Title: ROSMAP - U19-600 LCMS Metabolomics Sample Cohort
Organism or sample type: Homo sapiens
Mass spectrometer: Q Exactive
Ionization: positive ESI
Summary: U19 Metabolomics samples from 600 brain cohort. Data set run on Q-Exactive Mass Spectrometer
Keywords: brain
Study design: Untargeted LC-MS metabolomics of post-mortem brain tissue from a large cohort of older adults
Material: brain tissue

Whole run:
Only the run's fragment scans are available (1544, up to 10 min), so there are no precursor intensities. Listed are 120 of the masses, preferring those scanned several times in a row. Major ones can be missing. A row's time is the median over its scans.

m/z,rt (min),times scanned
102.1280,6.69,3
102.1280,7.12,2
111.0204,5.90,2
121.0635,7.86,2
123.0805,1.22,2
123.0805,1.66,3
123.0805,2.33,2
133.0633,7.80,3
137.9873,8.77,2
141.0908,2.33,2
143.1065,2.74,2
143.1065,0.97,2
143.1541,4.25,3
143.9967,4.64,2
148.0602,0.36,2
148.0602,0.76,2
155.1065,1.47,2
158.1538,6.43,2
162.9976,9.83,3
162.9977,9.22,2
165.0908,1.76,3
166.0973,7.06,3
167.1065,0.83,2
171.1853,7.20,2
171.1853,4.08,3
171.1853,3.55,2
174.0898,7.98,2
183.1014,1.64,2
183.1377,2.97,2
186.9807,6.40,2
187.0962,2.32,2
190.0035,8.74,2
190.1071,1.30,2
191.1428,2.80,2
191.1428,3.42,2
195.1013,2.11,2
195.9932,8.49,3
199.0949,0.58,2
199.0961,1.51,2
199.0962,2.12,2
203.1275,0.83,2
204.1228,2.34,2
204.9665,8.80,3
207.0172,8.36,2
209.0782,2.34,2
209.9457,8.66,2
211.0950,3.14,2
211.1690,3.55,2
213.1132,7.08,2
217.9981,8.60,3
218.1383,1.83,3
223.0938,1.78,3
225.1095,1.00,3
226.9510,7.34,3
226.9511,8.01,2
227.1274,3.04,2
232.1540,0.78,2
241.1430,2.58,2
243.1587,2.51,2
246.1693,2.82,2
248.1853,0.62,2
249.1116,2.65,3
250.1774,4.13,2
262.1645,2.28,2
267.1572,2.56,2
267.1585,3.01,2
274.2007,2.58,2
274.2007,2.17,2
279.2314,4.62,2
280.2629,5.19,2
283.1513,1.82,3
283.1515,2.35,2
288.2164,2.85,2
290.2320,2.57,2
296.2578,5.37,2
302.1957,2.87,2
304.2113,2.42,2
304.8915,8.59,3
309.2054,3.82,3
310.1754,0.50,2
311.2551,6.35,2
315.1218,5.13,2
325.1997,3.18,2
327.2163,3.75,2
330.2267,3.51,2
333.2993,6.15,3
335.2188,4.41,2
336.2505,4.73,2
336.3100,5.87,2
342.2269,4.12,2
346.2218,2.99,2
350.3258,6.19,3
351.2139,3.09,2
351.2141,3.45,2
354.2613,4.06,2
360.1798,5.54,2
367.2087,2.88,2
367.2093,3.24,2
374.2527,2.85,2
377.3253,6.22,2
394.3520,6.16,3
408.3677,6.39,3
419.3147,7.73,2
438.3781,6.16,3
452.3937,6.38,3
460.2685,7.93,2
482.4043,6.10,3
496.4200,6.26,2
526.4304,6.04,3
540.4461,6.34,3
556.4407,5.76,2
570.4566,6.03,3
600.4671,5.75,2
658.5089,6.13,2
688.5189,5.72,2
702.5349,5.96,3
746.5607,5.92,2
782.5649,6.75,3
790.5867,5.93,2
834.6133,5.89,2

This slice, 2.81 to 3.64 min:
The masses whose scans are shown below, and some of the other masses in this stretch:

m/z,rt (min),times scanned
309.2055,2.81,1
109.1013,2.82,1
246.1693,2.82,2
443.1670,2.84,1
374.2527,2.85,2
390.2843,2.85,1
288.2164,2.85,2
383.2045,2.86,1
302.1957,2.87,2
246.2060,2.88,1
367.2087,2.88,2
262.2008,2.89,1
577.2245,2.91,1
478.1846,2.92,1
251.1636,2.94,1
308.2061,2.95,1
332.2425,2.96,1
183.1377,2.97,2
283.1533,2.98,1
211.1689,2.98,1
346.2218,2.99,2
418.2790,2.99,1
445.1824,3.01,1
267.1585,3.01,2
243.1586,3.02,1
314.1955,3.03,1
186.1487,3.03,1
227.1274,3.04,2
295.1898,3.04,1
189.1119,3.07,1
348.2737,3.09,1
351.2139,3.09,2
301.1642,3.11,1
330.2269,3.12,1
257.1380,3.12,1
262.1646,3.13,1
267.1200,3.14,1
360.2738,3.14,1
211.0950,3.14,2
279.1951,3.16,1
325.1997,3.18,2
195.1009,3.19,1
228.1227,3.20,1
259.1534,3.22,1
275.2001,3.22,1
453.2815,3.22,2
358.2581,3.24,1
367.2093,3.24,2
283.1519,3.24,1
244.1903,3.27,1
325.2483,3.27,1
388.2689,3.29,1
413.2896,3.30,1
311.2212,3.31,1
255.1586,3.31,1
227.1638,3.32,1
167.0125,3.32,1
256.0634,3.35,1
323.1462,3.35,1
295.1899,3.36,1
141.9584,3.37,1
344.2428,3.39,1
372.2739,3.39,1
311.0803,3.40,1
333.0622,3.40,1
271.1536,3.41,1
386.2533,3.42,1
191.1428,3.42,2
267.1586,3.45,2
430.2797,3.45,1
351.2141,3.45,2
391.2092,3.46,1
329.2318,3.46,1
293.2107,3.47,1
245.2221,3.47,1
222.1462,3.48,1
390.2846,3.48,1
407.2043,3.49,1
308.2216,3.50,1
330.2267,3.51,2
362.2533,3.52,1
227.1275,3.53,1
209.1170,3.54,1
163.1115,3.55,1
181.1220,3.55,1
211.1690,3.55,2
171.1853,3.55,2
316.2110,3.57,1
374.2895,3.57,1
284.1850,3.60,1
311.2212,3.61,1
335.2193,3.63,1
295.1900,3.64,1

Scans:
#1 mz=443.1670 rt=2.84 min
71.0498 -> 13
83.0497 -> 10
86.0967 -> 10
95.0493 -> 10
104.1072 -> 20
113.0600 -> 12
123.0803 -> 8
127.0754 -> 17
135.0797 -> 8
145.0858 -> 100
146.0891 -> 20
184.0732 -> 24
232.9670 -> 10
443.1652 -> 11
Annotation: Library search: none. No formula scored well. Small ions: 145.0858 C7H13O3+, 127.0754 C7H11O2+, 123.0803 C8H11O+, 113.0600 C6H9O2+, 104.1072 C5H14NO+, 95.0493 C6H7O+, 86.0967 C5H12N+, 83.0497 C5H7O+.

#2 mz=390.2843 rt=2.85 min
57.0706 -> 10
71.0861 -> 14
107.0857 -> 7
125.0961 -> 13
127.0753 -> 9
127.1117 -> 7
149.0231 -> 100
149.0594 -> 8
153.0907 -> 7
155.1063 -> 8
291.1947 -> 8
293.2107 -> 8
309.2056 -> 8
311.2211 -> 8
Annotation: Tentative composition C20H40NO6+. Confidence 0.78.
Peak formulas, by exact mass:
311.2211: C18H31O4+
309.2056: C18H29O4+
293.2107: C18H29O3+
155.1063: C9H15O2+
153.0907: C9H13O2+
149.0594: C9H9O2+
149.0231: C8H5O3+
127.1117: C8H15O+
127.0753: C7H11O2+
125.0961: C8H13O+
107.0857: C8H11+
71.0861: C5H11+
57.0706: C4H9+

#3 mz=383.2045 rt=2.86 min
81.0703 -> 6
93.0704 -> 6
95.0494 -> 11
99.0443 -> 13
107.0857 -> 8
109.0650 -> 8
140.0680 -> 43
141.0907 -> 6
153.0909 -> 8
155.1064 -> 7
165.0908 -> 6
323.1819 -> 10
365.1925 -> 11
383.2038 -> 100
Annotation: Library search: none. Candidate ion formulas, none certain: C19H28N4NaO3+, score 0.11. Small ions: 155.1064 C9H15O2+, 141.0907 C8H13O2+, 109.0650 C7H9O+, 107.0857 C8H11+, 99.0443 C5H7O2+, 95.0494 C6H7O+, 93.0704 C7H9+, 81.0703 C6H9+.

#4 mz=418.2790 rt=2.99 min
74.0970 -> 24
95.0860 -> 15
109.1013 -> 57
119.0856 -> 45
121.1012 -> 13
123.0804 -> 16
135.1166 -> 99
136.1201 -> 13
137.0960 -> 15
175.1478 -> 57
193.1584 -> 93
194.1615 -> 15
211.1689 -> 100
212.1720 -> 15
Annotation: The ion is C21H40NO7+. Confidence 0.94.
Peak formulas, by exact mass:
211.1689: C13H23O2+
193.1584: C13H21O+
175.1478: C13H19+
137.0960: C9H13O+
135.1166: C10H15+
123.0804: C8H11O+
121.1012: C9H13+
119.0856: C9H11+
109.1013: C8H13+
95.0860: C7H11+

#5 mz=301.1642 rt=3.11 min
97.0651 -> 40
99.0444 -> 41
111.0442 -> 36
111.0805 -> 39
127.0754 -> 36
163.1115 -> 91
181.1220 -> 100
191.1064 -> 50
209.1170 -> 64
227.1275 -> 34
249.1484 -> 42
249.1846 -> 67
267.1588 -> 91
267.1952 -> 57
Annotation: Tentative composition C15H25O6+. Confidence 0.63.
Peak formulas, by exact mass:
227.1275: C12H19O4+
209.1170: C12H17O3+
191.1064: C12H15O2+
181.1220: C11H17O2+
163.1115: C11H15O+
127.0754: C7H11O2+
111.0805: C7H11O+
111.0442: C6H7O2+
99.0444: C5H7O2+
97.0651: C6H9O+

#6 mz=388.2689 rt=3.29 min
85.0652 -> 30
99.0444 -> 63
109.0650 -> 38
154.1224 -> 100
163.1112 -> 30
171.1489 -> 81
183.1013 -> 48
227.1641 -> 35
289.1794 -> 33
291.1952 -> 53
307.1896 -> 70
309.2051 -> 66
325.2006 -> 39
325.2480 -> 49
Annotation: Tentative composition C20H38NO6+. A better scan would help confirm this. Confidence 0.70.
Peak formulas, by exact mass:
325.2006: C18H29O5+
291.1952: C18H27O3+
289.1794: C18H25O3+
227.1641: C13H23O3+
183.1013: C10H15O3+
163.1112: C11H15O+
154.1224: C9H16NO+
109.0650: C7H9O+
99.0444: C5H7O2+
85.0652: C5H9O+

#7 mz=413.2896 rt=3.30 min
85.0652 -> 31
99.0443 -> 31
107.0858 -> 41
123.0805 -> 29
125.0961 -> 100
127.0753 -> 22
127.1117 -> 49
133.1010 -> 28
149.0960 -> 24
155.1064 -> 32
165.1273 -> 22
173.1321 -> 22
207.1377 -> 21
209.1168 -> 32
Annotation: Ion C23H41O6+, likely [M+H]+ of C23H40O6; structure open. Confidence 0.75.
Peak formulas, by exact mass:
209.1168: C12H17O3+
207.1377: C13H19O2+
173.1321: C13H17+
165.1273: C11H17O+
155.1064: C9H15O2+
149.0960: C10H13O+
133.1010: C10H13+
127.1117: C8H15O+
127.0753: C7H11O2+
125.0961: C8H13O+
123.0805: C8H11O+
107.0858: C8H11+
99.0443: C5H7O2+
85.0652: C5H9O+

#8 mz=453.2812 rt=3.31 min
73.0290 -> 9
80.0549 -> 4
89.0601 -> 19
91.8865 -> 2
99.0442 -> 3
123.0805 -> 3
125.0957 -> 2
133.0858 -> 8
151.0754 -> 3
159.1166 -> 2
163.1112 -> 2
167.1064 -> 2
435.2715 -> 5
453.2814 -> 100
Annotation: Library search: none. No formula scored well. Losses from the precursor: H2O to 435.2715. Small ions: 159.1166 C12H15+, 151.0754 C9H11O2+, 133.0858 C6H13O3+, 123.0805 C8H11O+, 99.0442 C5H7O2+, 89.0601 C4H9O2+.

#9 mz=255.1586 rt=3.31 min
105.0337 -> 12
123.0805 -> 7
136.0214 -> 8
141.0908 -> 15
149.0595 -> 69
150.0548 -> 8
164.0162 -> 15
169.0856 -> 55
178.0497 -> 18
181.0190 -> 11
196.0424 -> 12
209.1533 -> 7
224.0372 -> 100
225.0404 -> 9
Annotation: The ion is C14H23O4+. A better scan would help confirm this. Some main peaks are unassigned, so the spectrum may be mixed.

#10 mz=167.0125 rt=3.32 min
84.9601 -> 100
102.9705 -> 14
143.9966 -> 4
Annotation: Likely inorganic or metal-containing ion. Confidence 0.80.

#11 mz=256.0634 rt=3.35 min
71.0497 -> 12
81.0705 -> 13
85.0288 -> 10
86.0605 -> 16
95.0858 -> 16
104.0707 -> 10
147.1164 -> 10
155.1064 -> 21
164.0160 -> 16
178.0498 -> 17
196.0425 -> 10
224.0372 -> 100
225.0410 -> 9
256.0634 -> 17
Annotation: Ion C11H14NO4S+, likely [M+H]+ of C11H13NO4S; structure open. Confidence 0.86.
Peak formulas, by exact mass:
256.0634: C11H14NO4S+ precursor
224.0372: C10H10NO3S+
196.0425: C9H10NO2S+
178.0498: C9H8NO3+
164.0160: C8H6NOS+
104.0707: C4H10NO2+
95.0858: C7H11+
86.0605: C4H8NO+
85.0288: C4H5O2+
81.0705: C6H9+
71.0497: C4H7O+

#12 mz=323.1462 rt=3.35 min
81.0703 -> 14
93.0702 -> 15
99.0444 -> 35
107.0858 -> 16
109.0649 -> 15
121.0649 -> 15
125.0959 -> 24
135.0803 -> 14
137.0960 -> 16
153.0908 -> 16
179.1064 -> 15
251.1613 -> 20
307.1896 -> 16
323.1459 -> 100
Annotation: Tentative composition C15H24NaO6+. A better scan would help confirm this. Confidence 0.80.
Peak formulas, by exact mass:
323.1459: C15H24NaO6+ precursor
251.1613: C13H24NaO3+
179.1064: C11H15O2+
153.0908: C9H13O2+
137.0960: C9H13O+
135.0803: C9H11O+
125.0959: C8H13O+
121.0649: C8H9O+
109.0649: C7H9O+
107.0858: C8H11+
99.0444: C5H7O2+
93.0702: C7H9+
81.0703: C6H9+

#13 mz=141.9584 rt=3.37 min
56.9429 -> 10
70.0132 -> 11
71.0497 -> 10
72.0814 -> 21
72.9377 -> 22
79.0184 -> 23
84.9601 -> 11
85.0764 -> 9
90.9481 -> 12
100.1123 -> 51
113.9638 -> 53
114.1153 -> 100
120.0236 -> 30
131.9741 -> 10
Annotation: Reads as iron adduct ion (FeC3H4NO2+). Confidence 0.97.

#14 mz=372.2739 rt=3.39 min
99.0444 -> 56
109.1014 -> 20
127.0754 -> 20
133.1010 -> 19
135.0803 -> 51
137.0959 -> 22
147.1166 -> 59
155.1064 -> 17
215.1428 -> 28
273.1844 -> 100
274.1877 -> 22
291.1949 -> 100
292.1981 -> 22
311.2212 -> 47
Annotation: Ion C20H38NO5+, likely [M+NH4]+ of C20H34O5; structure open. Confidence 0.85.
Peak formulas, by exact mass:
311.2212: C18H31O4+
291.1949: C18H27O3+
273.1844: C18H25O2+
155.1064: C9H15O2+
147.1166: C11H15+
137.0959: C9H13O+
135.0803: C9H11O+
133.1010: C10H13+
127.0754: C7H11O2+
109.1014: C8H13+
99.0444: C5H7O2+

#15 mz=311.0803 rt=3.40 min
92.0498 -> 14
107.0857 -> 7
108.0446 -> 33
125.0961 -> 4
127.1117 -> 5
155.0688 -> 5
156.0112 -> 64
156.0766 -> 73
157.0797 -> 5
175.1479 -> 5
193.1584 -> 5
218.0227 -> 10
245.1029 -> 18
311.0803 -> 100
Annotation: Formula C12H14N4O4S, ion [M+H]+. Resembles Sulfadimethoxine (COc1cc(NS(=O)(=O)c2ccc(N)cc2)nc(OC)n1) but not peak for peak; possibly an isomer. The isomer Sulfadoxine (COc1ncnc(NS(=O)(=O)c2ccc(N)cc2)c1OC) fits about as well. Compound class: Benzenoids / Benzene and substituted derivatives.
Peak formulas, by exact mass:
311.0803: C12H15N4O4S+ precursor
245.1029: C12H13N4O2+
218.0227: C6H8N3O4S+
156.0766: C6H10N3O2+
156.0112: C6H6NO2S+
108.0446: C6H6NO+
92.0498: C6H6N+

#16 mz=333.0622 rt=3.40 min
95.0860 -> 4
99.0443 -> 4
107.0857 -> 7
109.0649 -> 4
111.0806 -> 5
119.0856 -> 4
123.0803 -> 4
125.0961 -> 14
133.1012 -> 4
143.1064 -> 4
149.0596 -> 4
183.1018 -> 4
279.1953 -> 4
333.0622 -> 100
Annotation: Comes out with scan 15, and together they fit one molecule, C12H14N4O4S, as [M+H]+ there and [M+Na]+ here. Likely Sulfadimethoxine, COc1cc(NS(=O)(=O)c2ccc(N)cc2)nc(OC)n1 (C12H14N4O4S, [M+Na]+). Another ion of the same compound would help confirm this. Confidence 0.74.
Peak formulas, by exact mass:
333.0622: C12H14N4NaO4S+ precursor
183.1018: C11H14NNa+•
149.0596: C9H9O2+
133.1012: C10H13+
125.0961: C8H13O+
123.0803: C8H11O+
119.0856: C9H11+
111.0806: C7H11O+
109.0649: C7H9O+
107.0857: C8H11+
99.0443: C5H7O2+
95.0860: C7H11+

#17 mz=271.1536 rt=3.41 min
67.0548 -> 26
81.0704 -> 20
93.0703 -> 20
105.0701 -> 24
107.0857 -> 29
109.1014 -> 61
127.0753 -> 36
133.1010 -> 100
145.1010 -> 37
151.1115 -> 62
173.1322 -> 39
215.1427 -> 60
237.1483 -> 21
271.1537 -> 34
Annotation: The ion is C14H23O5+. Confidence 0.99.
Peak formulas, by exact mass:
271.1537: C14H23O5+ precursor
173.1322: C13H17+
151.1115: C10H15O+
145.1010: C11H13+
133.1010: C10H13+
127.0753: C7H11O2+
109.1014: C8H13+
107.0857: C8H11+
105.0701: C8H9+
93.0703: C7H9+
81.0704: C6H9+
67.0548: C5H7+

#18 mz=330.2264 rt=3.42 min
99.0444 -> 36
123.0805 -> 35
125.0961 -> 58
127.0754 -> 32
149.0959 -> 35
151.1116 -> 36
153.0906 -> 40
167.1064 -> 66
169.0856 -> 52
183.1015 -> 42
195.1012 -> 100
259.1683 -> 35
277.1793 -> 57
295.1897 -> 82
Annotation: Tentative composition C17H32NO5+. Confidence 0.63.
Peak formulas, by exact mass:
295.1897: C17H27O4+
277.1793: C17H25O3+
183.1015: C10H15O3+
169.0856: C9H13O3+
167.1064: C10H15O2+
153.0906: C9H13O2+
151.1116: C10H15O+
149.0959: C10H13O+
127.0754: C7H11O2+
125.0961: C8H13O+
123.0805: C8H11O+
99.0444: C5H7O2+

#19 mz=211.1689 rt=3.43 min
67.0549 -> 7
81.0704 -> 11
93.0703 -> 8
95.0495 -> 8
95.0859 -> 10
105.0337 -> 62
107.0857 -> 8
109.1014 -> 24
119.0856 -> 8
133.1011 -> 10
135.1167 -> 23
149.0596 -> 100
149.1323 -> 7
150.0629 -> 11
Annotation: Ion C13H23O2+, likely [M+H]+ of C13H22O2; structure open.

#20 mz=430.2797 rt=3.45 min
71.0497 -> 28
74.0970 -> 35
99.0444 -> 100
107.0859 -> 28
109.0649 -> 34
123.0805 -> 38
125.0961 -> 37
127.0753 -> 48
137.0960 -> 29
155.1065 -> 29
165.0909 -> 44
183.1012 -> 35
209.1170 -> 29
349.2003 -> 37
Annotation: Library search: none. Candidate ion formulas, none certain: C22H40NO7+, score 0.54. Assuming C22H40NO7+: assigned ions: 209.1170 C12H17O3+, 183.1012 C10H15O3+, 165.0909 C10H13O2+, 155.1065 C9H15O2+, 137.0960 C9H13O+, 127.0753 C7H11O2+, 125.0961 C8H13O+, 123.0805 C8H11O+, 109.0649 C7H9O+, 107.0859 C8H11+, 99.0444 C5H7O2+, 71.0497 C4H7O+.

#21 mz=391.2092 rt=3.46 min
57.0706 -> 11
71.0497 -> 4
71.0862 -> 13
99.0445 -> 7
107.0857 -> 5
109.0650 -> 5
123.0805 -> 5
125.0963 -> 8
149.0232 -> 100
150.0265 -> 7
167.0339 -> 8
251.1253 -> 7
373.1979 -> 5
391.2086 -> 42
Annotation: Tentative composition C20H32NaO6+. Confidence 0.67.
Peak formulas, by exact mass:
391.2086: C20H32NaO6+ precursor
373.1979: C20H30NaO5+
251.1253: C12H20NaO4+
167.0339: C8H7O4+
149.0232: C8H5O3+
125.0963: C8H13O+
123.0805: C8H11O+
109.0650: C7H9O+
107.0857: C8H11+
99.0445: C5H7O2+
71.0862: C5H11+
71.0497: C4H7O+
57.0706: C4H9+

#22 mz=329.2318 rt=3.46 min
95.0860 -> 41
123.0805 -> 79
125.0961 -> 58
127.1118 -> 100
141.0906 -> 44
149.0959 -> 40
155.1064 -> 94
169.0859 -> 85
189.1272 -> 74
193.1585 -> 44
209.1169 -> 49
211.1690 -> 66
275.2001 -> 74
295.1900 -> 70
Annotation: Tentative composition C18H33O5+. Confidence 0.87.
Peak formulas, by exact mass:
295.1900: C17H27O4+
275.2001: C18H27O2+
211.1690: C13H23O2+
193.1585: C13H21O+
169.0859: C9H13O3+
155.1064: C9H15O2+
149.0959: C10H13O+
141.0906: C8H13O2+
127.1118: C8H15O+
125.0961: C8H13O+
123.0805: C8H11O+
95.0860: C7H11+

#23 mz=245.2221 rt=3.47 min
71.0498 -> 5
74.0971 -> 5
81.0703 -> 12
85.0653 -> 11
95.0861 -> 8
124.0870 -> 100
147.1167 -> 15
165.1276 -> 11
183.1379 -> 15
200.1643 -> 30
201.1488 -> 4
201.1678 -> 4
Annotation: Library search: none. No formula scored well. Losses from the precursor: C2H7N to 200.1643. Small ions: 85.0653 C5H9O+.

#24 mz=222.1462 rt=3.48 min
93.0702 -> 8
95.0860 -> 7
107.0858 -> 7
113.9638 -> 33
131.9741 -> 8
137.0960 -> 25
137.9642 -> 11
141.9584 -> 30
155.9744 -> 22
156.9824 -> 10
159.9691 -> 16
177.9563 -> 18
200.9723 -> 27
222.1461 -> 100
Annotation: Likely inorganic or metal-containing ion. A better scan would help confirm this. Confidence 0.78.

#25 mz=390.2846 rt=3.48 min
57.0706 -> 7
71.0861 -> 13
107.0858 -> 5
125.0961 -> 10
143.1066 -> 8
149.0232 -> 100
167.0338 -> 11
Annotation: Tentative composition C20H40NO6+. Another ion of the same compound would help confirm this. Confidence 0.61.
Peak formulas, by exact mass:
167.0338: C8H7O4+
149.0232: C8H5O3+
143.1066: C8H15O2+
125.0961: C8H13O+
107.0858: C8H11+
71.0861: C5H11+
57.0706: C4H9+

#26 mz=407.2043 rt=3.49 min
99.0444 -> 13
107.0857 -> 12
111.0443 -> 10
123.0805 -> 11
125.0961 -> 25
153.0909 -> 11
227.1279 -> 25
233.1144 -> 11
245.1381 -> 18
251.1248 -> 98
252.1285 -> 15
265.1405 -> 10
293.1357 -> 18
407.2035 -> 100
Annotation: Ion C20H32NaO7+, likely [M+Na]+ of C20H32O7; structure open. Confidence 0.77.
Peak formulas, by exact mass:
407.2035: C20H32NaO7+ precursor
293.1357: C14H22NaO5+
265.1405: C13H22NaO4+
251.1248: C12H20NaO4+
245.1381: C12H21O5+
233.1144: C12H18NaO3+
227.1279: C12H19O4+
153.0909: C9H13O2+
125.0961: C8H13O+
123.0805: C8H11O+
111.0443: C6H7O2+
107.0857: C8H11+
99.0444: C5H7O2+

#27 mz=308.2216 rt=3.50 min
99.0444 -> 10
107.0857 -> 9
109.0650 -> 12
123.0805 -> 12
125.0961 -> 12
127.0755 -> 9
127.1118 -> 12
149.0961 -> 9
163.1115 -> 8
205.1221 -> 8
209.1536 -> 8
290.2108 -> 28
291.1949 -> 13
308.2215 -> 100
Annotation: The ion is C18H30NO3+. Confidence 0.96.
Peak formulas, by exact mass:
308.2215: C18H30NO3+ precursor
291.1949: C18H27O3+
290.2108: C18H28NO2+
209.1536: C13H21O2+
205.1221: C13H17O2+
163.1115: C11H15O+
149.0961: C10H13O+
127.1118: C8H15O+
127.0755: C7H11O2+
125.0961: C8H13O+
123.0805: C8H11O+
109.0650: C7H9O+
107.0857: C8H11+
99.0444: C5H7O2+

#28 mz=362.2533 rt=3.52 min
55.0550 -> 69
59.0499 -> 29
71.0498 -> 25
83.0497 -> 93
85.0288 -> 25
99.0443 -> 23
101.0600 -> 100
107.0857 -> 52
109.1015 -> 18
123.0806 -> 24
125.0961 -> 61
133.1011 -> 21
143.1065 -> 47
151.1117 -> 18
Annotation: Ion C18H36NO6+, likely [M+NH4]+ of C18H32O6; structure open. Confidence 0.89.
Peak formulas, by exact mass:
151.1117: C10H15O+
143.1065: C8H15O2+
133.1011: C10H13+
125.0961: C8H13O+
123.0806: C8H11O+
109.1015: C8H13+
107.0857: C8H11+
101.0600: C5H9O2+
99.0443: C5H7O2+
85.0288: C4H5O2+
83.0497: C5H7O+
71.0498: C4H7O+
59.0499: C3H7O+
55.0550: C4H7+

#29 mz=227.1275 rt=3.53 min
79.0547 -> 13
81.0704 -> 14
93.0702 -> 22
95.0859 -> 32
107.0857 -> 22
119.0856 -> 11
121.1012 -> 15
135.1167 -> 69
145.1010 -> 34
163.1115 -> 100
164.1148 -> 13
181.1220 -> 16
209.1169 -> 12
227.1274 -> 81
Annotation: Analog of Dodecanedioic acid (O=C(O)CCCCCCCCCCC(=O)O); mass difference -4.0313, -H4. Likely C12H18O4, observed as [M+H]+. The link is tentative.
Peak formulas, by exact mass:
227.1274: C12H19O4+ precursor
209.1169: C12H17O3+
181.1220: C11H17O2+
163.1115: C11H15O+
145.1010: C11H13+
135.1167: C10H15+
121.1012: C9H13+
119.0856: C9H11+
107.0857: C8H11+
95.0859: C7H11+
93.0702: C7H9+
81.0704: C6H9+
79.0547: C6H7+

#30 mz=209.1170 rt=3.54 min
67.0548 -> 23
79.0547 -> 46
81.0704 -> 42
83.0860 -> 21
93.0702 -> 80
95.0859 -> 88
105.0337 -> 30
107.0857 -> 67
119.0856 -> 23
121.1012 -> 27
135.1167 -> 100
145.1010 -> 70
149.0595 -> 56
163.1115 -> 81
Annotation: Comes out with scan 29, and the two masses fit one molecule, C12H18O4, as [M+H]+ there and [M+H-H2O]+ here. The ion is then C12H17O3+.
Peak formulas, by exact mass:
163.1115: C11H15O+
149.0595: C9H9O2+
145.1010: C11H13+
135.1167: C10H15+
121.1012: C9H13+
119.0856: C9H11+
107.0857: C8H11+
105.0337: C7H5O+
95.0859: C7H11+
93.0702: C7H9+
81.0704: C6H9+
79.0547: C6H7+
67.0548: C5H7+

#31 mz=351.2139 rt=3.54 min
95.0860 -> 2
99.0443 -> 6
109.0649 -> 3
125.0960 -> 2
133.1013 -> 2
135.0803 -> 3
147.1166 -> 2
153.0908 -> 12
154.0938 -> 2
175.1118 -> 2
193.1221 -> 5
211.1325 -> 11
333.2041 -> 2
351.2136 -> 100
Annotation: Tentative composition C18H32NaO5+. Another ion of the same compound would help confirm this. Confidence 0.77.
Peak formulas, by exact mass:
351.2136: C18H32NaO5+ precursor
333.2041: C18H30NaO4+
211.1325: C12H19O3+
193.1221: C12H17O2+
175.1118: C12H15O+
153.0908: C9H13O2+
147.1166: C11H15+
135.0803: C9H11O+
133.1013: C10H13+
125.0960: C8H13O+
109.0649: C7H9O+
99.0443: C5H7O2+
95.0860: C7H11+

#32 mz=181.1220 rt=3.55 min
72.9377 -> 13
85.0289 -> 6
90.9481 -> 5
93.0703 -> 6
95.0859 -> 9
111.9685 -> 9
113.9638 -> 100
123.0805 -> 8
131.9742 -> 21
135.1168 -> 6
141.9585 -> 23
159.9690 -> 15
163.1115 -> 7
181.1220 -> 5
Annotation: The ion is C11H17O2+. Another ion of the same compound would help confirm this. Some main peaks are unassigned, so the spectrum may be mixed.

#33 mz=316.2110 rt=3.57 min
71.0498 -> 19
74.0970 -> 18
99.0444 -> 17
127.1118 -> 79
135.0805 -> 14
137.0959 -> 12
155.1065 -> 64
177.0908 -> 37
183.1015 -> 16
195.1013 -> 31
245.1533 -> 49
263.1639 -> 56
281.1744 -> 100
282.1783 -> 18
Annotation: Ion C16H30NO5+, likely [M+NH4]+ of C16H26O5; structure open. Confidence 0.97.
Peak formulas, by exact mass:
281.1744: C16H25O4+
263.1639: C16H23O3+
245.1533: C16H21O2+
183.1015: C10H15O3+
155.1065: C9H15O2+
137.0959: C9H13O+
135.0805: C9H11O+
127.1118: C8H15O+
99.0444: C5H7O2+
71.0498: C4H7O+

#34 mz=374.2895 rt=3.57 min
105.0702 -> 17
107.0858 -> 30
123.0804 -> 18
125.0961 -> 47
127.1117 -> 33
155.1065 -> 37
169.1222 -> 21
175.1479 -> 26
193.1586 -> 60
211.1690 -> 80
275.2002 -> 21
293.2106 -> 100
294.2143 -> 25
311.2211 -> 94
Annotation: Ion C20H40NO5+, likely [M+NH4]+ of C20H36O5; structure open. A better scan would help confirm this. Confidence 0.71.
Peak formulas, by exact mass:
311.2211: C18H31O4+
293.2106: C18H29O3+
275.2002: C18H27O2+
211.1690: C13H23O2+
193.1586: C13H21O+
175.1479: C13H19+
169.1222: C10H17O2+
155.1065: C9H15O2+
127.1117: C8H15O+
125.0961: C8H13O+
123.0804: C8H11O+
107.0858: C8H11+
105.0702: C8H9+

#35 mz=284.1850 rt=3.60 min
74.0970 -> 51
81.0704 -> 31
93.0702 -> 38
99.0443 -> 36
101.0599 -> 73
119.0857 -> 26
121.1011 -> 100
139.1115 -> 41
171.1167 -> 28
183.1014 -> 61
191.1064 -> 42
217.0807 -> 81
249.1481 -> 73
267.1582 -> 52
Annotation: The ion is C15H26NO4+. Confidence 1.00.
Peak formulas, by exact mass:
249.1481: C15H21O3+
191.1064: C12H15O2+
183.1014: C10H15O3+
171.1167: C13H15+
139.1115: C9H15O+
121.1011: C9H13+
119.0857: C9H11+
101.0599: C5H9O2+
99.0443: C5H7O2+
93.0702: C7H9+
81.0704: C6H9+

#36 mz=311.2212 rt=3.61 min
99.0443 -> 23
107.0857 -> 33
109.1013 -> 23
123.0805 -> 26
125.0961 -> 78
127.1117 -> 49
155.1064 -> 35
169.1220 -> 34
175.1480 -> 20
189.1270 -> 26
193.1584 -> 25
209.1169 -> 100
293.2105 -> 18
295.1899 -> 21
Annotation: The ion is C18H31O4+. Confidence 1.00.
Peak formulas, by exact mass:
295.1899: C17H27O4+
293.2105: C18H29O3+
209.1169: C12H17O3+
193.1584: C13H21O+
175.1480: C13H19+
169.1220: C10H17O2+
155.1064: C9H15O2+
127.1117: C8H15O+
125.0961: C8H13O+
123.0805: C8H11O+
109.1013: C8H13+
107.0857: C8H11+
99.0443: C5H7O2+

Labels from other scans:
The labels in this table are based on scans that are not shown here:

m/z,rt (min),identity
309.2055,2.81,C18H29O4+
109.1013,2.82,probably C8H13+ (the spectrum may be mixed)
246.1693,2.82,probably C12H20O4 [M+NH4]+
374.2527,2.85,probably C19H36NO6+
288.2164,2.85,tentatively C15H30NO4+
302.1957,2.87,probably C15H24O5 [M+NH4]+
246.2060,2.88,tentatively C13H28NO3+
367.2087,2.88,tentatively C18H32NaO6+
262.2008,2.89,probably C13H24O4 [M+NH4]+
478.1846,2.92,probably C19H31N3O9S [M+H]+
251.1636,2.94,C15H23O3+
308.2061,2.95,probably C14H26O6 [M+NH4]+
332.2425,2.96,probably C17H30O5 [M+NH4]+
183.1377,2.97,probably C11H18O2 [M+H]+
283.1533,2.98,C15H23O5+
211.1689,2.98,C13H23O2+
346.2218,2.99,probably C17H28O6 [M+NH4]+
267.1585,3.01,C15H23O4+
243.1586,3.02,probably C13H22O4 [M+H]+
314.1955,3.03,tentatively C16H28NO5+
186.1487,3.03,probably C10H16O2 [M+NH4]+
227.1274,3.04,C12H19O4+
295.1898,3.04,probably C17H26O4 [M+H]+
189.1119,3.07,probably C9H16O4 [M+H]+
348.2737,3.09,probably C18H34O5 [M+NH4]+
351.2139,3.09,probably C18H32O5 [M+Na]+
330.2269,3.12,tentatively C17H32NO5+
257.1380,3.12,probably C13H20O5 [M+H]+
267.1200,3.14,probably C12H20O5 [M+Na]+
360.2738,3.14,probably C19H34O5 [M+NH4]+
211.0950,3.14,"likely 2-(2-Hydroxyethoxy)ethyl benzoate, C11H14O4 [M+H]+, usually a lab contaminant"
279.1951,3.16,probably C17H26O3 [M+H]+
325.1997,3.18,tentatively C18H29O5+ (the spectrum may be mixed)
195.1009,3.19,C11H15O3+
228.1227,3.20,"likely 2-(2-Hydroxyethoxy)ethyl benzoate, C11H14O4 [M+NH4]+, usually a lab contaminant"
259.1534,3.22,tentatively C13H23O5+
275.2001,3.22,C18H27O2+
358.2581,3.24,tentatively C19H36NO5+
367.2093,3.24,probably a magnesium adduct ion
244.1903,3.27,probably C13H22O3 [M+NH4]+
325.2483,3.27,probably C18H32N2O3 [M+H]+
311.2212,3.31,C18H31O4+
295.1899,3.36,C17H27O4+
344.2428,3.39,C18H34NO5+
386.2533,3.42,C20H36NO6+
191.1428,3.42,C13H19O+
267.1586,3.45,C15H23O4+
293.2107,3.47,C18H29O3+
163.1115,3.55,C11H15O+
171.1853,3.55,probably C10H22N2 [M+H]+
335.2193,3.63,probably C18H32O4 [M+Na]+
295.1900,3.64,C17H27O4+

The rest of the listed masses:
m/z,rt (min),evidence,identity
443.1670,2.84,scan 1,not assigned
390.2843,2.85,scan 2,tentatively C20H40NO6+
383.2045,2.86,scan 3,not assigned
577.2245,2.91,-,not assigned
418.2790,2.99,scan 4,C21H40NO7+
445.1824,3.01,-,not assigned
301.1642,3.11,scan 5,tentatively C15H25O6+
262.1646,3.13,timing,probably [M+NH4]+ of the molecule that gives 267.1200 (C12H20O5)
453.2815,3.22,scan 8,not assigned
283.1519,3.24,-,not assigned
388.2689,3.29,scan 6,tentatively C20H38NO6+
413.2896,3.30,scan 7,probably C23H40O6 [M+H]+
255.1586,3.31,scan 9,probably C14H23O4+ (the spectrum may be mixed)
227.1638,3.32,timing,probably [M+H]+ of the molecule that gives 244.1903 (C13H22O3)
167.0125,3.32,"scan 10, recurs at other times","probably an inorganic or metal-containing ion (perhaps background, or a peak's tail)"
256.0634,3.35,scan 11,probably C11H13NO4S [M+H]+
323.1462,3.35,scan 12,tentatively C15H24NaO6+
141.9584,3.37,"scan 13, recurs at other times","probably an iron adduct ion (perhaps background, or a peak's tail)"
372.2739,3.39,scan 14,probably C20H34O5 [M+NH4]+
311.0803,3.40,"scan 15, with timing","probably [M+H]+ of the molecule that gives 333.0622 (likely Sulfadimethoxine), often an added standard"
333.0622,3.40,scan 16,"likely Sulfadimethoxine, C12H14N4O4S [M+Na]+, often an added standard"
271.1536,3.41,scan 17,C14H23O5+
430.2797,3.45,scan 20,not assigned
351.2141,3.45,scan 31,tentatively C18H32NaO5+
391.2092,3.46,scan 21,tentatively C20H32NaO6+
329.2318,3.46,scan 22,tentatively C18H33O5+
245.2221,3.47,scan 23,not assigned
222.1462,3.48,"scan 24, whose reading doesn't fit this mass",not assigned
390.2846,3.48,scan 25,tentatively C20H40NO6+
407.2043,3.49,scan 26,probably C20H32O7 [M+Na]+
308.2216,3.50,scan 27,C18H30NO3+
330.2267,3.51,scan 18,tentatively C17H32NO5+
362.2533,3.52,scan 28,probably C18H32O6 [M+NH4]+
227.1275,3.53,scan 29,probably C12H18O4 [M+H]+
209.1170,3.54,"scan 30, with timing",probably [M+H-H2O]+ of the molecule that gives 227.1275 (C12H18O4)
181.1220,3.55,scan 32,probably C11H17O2+ (the spectrum may be mixed)
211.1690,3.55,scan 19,probably C13H22O2 [M+H]+
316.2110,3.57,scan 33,probably C16H26O5 [M+NH4]+
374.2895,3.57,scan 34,probably C20H36O5 [M+NH4]+
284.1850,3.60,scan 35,C15H26NO4+
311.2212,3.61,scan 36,C18H31O4+

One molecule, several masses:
- At 3.14 min, 2 masses probably come from one molecule, C12H20O5: 267.1200 [M+Na]+ and 262.1646 [M+NH4]+.
- At 3.27 min, 2 masses probably come from one molecule, C13H22O3: 244.1903 [M+NH4]+ and 227.1638 [M+H]+.
- At 3.40 min, 2 masses probably come from one molecule, likely Sulfadimethoxine (C12H14N4O4S), often an added standard: 333.0622 [M+Na]+ and 311.0803 [M+H]+.
- At 3.53 min, 2 masses probably come from one molecule, C12H18O4: 227.1275 [M+H]+ and 209.1170 [M+H-H2O]+.